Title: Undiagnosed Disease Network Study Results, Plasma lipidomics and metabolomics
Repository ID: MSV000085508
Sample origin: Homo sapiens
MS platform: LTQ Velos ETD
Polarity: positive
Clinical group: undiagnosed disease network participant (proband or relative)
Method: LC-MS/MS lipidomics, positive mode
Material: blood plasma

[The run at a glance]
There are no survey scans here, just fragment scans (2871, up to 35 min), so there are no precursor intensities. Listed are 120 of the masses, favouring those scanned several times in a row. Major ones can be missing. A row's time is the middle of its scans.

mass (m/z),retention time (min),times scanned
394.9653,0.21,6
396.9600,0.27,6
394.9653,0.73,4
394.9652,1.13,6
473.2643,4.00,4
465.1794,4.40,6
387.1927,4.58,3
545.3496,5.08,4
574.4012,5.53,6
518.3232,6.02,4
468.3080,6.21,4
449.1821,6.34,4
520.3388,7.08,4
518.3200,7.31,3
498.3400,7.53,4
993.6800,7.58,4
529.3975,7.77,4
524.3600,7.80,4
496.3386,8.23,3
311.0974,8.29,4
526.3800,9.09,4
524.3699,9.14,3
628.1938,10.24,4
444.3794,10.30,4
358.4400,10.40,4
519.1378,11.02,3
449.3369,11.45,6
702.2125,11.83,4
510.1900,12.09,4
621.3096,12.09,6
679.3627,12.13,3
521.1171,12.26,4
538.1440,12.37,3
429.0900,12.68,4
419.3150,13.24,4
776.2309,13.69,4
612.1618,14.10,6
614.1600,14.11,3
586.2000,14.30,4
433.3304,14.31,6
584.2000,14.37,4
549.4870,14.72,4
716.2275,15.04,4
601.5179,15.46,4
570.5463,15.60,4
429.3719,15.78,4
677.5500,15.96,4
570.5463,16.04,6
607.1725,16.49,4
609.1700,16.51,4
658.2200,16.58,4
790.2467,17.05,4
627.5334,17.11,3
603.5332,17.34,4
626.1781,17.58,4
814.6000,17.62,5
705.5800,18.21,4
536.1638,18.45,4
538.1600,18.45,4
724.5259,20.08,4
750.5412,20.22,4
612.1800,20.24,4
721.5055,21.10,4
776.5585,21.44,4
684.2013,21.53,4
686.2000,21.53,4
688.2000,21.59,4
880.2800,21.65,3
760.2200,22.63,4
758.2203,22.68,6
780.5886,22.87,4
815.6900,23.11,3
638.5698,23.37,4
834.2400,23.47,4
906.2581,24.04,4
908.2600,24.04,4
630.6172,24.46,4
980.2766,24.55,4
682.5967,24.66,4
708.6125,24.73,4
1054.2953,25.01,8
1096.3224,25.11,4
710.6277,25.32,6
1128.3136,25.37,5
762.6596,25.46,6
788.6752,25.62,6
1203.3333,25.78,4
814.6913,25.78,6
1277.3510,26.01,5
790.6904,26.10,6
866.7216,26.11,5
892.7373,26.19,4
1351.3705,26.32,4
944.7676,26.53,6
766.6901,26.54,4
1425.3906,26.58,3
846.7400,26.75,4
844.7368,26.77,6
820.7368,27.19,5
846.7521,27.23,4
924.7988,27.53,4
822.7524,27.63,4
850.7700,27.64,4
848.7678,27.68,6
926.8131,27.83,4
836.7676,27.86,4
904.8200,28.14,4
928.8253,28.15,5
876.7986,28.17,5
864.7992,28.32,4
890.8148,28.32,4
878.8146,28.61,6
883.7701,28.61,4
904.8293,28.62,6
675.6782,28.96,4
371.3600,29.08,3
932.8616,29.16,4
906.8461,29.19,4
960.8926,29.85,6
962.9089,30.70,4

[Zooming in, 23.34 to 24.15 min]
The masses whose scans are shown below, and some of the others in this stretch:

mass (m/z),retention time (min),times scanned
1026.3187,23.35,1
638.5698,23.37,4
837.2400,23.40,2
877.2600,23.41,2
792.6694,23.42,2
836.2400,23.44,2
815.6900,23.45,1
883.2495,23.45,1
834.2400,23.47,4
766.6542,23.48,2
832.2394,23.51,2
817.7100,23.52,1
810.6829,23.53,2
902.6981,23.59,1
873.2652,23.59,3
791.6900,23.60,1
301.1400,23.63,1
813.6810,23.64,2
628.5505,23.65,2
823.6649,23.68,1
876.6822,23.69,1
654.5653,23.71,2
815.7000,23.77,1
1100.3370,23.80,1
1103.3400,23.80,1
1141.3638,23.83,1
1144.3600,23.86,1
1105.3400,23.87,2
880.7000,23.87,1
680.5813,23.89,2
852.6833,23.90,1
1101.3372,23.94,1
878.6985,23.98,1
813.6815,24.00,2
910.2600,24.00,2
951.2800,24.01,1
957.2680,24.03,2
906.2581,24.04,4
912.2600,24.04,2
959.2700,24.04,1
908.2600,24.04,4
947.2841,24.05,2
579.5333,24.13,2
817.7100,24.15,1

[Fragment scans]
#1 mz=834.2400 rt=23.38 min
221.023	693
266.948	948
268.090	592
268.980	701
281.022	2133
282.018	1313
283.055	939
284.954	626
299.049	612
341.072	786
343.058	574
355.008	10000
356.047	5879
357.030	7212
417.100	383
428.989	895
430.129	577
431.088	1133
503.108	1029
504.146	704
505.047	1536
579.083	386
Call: Likely siloxane background ion. A better scan would help confirm this.

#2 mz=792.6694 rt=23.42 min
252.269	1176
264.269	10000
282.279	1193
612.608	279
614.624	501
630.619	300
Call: Likely the lipid HexCer 42:2;O2 (C48H91NO8, [M+H-H2O]+).
Fragment ions: 252.269: C17H34N+; 264.269: C18H34N+; 282.279: C18H36NO+; 614.624: C42H80NO+ loss of C6H10O6

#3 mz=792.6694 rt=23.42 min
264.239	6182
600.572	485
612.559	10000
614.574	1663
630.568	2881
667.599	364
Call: The ion is C48H90NO7+. A better scan would help confirm this.

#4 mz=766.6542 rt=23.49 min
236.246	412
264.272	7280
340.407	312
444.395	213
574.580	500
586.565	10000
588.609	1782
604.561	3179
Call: The ion is C46H88NO7+. A better scan would help confirm this.

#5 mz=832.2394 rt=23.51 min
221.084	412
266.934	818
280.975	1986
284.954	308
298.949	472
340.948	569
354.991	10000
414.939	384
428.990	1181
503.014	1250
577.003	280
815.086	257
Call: Likely siloxane background ion. A better scan would help confirm this.

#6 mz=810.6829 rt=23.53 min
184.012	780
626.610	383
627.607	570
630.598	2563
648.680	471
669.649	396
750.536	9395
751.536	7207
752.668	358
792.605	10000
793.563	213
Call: Best ion formula, uncertain: C48H92NO8+. A better scan would help confirm this. Some main peaks are unassigned, so the spectrum may be mixed.

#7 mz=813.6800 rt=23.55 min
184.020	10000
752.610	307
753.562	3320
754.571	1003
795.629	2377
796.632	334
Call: Best ion formula, uncertain: C47H94N2O6P+. A better scan would help confirm this. Some main peaks are unassigned, so the spectrum may be mixed.

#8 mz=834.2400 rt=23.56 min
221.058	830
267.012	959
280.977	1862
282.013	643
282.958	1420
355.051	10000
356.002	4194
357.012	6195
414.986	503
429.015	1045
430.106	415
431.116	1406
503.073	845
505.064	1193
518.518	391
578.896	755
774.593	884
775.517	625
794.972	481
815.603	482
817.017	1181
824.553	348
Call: Likely siloxane background ion. A better scan would help confirm this.

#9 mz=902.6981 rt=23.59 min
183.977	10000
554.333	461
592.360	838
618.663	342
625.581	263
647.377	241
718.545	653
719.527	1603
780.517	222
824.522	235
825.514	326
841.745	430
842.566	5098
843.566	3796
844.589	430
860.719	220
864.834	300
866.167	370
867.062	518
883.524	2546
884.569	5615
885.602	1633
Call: Best ion formula, uncertain: C54H97NO7P+. A better scan would help confirm this. Some main peaks are unassigned, so the spectrum may be mixed.

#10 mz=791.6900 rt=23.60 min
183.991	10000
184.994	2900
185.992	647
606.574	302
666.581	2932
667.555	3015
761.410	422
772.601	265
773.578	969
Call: Best ion formula, uncertain: C45H94N2O6P+. The selected precursor is its M+2 isotope peak.

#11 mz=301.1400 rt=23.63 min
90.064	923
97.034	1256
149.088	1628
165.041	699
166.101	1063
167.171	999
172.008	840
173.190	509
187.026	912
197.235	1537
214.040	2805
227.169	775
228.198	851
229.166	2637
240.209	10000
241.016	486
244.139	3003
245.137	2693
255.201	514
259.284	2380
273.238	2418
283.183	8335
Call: The ion is C16H22NaO4+. Another ion of the same compound would help confirm this. Some main peaks are unassigned, so the spectrum may be mixed.

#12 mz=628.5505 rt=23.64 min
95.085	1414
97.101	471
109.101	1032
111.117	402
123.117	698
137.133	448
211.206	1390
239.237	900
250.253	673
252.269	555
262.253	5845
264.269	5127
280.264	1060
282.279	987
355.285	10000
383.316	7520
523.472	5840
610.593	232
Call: The ion is C37H74NO6+. Class: Glycerolipids.
Fragment ions: 95.085: C7H11+; 97.101: C7H13+; 109.101: C8H13+; 111.117: C8H15+; 123.117: C9H15+; 137.133: C10H17+; 211.206: C14H27O+; 239.237: C16H31O+; 250.253: C17H32N+; 252.269: C17H34N+; 262.253: C18H32N+; 264.269: C18H34N+; 280.264: C18H34NO+; 282.279: C18H36NO+; 355.285: C21H39O4+; 383.316: C23H43O4+; 523.472: C33H63O4+ loss of C4H11NO2

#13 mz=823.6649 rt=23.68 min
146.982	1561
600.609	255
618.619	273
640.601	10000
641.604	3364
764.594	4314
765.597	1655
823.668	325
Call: C46H93N2NaO6P+; most likely C46H93N2O6P as [M+Na]+. No structure assigned. Class: Sphingolipids.
Fragment ions: 146.982: C2H5NaO4P+; 764.594: C43H84NNaO6P+ loss of C3H9N; 823.668: C46H93N2NaO6P+ (precursor)

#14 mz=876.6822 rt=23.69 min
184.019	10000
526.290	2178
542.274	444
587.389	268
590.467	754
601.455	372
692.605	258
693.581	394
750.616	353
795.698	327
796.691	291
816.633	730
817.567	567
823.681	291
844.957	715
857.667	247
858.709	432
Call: Best ion formula, uncertain: C52H95NO7P+. A better scan would help confirm this. Some main peaks are unassigned, so the spectrum may be mixed.

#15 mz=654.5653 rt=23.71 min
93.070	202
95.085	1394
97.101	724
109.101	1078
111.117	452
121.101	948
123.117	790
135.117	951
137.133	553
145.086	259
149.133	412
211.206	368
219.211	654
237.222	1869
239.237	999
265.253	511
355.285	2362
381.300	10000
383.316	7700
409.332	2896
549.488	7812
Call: Best ion formula, uncertain: C39H76NO6+.
Fragment ions: 95.085: C7H11+; 97.101: C7H13+; 109.101: C8H13+; 111.117: C8H15+; 121.101: C9H13+; 123.117: C9H15+; 135.117: C10H15+; 137.133: C10H17+; 149.133: C11H17+; 219.211: C16H27+; 237.222: C16H29O+; 239.237: C16H31O+; 265.253: C18H33O+; 355.285: C21H39O4+; 381.300: C23H41O4+; 383.316: C23H43O4+; 409.332: C25H45O4+; 549.488: C35H65O4+ loss of C4H11NO2

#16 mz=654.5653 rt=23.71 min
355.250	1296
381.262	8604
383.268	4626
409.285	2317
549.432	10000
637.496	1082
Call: Best ion formula, uncertain: C39H76NO6+. Some main peaks are unassigned, so the spectrum may be mixed.

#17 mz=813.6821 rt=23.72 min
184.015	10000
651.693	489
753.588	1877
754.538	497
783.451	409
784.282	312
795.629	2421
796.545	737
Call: Best ion formula, uncertain: C47H94N2O6P+. A better scan would help confirm this.
Fragment ions: 184.015: C7H7NO3P+

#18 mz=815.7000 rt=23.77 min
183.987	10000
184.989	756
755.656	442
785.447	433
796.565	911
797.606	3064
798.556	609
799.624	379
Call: Best ion formula, uncertain: C47H96N2O6P+. A better scan would help confirm this.

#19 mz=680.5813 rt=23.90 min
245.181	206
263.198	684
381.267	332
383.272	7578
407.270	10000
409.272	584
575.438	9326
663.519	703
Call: Best ion formula, uncertain: C41H78NO6+. A better scan would help confirm this. Some main peaks are unassigned, so the spectrum may be mixed.

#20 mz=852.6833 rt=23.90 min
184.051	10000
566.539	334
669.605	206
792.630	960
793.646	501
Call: Best ion formula, uncertain: C50H95NO7P+. A better scan would help confirm this.
Fragment ions: 184.051: C12H8O2+•; 793.646: C48H90O6P+ loss of C2H5NO

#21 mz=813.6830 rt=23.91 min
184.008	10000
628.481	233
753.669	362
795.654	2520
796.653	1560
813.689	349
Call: C47H94N2O6P+; most likely C47H93N2O6P as [M+H]+. No structure assigned. A better scan would help confirm this.

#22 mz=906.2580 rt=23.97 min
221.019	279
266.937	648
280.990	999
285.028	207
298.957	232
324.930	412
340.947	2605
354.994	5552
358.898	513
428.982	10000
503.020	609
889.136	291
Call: Likely siloxane background ion. A better scan would help confirm this.

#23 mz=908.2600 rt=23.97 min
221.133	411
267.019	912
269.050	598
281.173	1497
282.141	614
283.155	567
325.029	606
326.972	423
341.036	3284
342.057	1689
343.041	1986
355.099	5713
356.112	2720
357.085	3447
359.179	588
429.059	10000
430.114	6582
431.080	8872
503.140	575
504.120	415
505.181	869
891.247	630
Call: Likely siloxane background ion. A better scan would help confirm this.

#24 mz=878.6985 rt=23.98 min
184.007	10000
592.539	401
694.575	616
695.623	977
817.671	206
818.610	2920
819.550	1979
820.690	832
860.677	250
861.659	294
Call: Tentatively the lipid PC 44:3 (C52H98NO8P, [M+H-H2O]+). A better scan would help confirm this.
Fragment ions: 694.575: C38H81NO7P+ loss of C14H16

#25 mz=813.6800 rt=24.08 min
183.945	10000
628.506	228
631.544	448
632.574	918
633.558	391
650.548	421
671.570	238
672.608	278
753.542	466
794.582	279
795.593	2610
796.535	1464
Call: Best ion formula, uncertain: C47H94N2O6P+. A better scan would help confirm this. Some main peaks are unassigned, so the spectrum may be mixed.

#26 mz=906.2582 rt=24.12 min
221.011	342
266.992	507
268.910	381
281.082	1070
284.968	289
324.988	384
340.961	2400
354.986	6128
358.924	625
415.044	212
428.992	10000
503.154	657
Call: Likely siloxane background ion. A better scan would help confirm this.

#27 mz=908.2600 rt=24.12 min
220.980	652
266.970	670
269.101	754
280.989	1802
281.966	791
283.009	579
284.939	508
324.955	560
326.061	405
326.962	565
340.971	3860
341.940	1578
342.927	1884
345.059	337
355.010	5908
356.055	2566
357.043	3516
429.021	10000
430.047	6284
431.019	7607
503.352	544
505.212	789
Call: Likely siloxane background ion. A better scan would help confirm this.

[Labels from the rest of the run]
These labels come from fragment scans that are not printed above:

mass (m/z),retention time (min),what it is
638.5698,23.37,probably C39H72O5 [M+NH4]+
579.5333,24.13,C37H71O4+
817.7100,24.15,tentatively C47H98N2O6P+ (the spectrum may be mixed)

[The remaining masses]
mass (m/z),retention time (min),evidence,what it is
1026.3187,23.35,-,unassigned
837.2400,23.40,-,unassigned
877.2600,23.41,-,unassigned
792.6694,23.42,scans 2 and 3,"likely HexCer 42:2;O2, C48H91NO8 [M+H-H2O]+"
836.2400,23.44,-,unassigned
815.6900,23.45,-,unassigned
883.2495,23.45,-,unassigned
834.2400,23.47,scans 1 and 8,probably a siloxane background ion
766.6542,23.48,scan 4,probably C46H88NO7+
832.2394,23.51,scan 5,probably a siloxane background ion
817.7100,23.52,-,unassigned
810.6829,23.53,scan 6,tentatively C48H92NO8+ (the spectrum may be mixed)
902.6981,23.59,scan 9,tentatively C54H97NO7P+ (the spectrum may be mixed)
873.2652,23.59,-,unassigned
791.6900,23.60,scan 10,perhaps an isotope peak of C45H94N2O6P+
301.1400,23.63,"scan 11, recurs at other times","probably C16H22NaO4+ (the spectrum may be mixed) (perhaps background, or a peak's tail)"
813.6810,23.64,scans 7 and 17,tentatively C47H94N2O6P+ (the spectrum may be mixed)
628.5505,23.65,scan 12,C37H74NO6+
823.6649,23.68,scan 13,probably C46H93N2O6P [M+Na]+
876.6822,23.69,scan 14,tentatively C52H95NO7P+ (the spectrum may be mixed)
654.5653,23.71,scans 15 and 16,tentatively C39H76NO6+
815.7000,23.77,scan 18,tentatively C47H96N2O6P+
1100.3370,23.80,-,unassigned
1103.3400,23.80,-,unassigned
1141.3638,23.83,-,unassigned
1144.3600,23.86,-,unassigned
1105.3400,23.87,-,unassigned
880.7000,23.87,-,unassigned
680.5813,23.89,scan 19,tentatively C41H78NO6+ (the spectrum may be mixed)
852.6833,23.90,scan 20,tentatively C50H95NO7P+
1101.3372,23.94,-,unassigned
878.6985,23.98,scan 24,"tentatively PC 44:3, C52H98NO8P [M+H-H2O]+"
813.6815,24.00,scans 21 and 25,probably C47H93N2O6P [M+H]+
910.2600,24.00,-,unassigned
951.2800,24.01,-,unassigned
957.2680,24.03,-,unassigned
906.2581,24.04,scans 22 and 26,probably a siloxane background ion
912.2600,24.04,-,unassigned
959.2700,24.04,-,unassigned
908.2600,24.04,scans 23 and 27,probably a siloxane background ion
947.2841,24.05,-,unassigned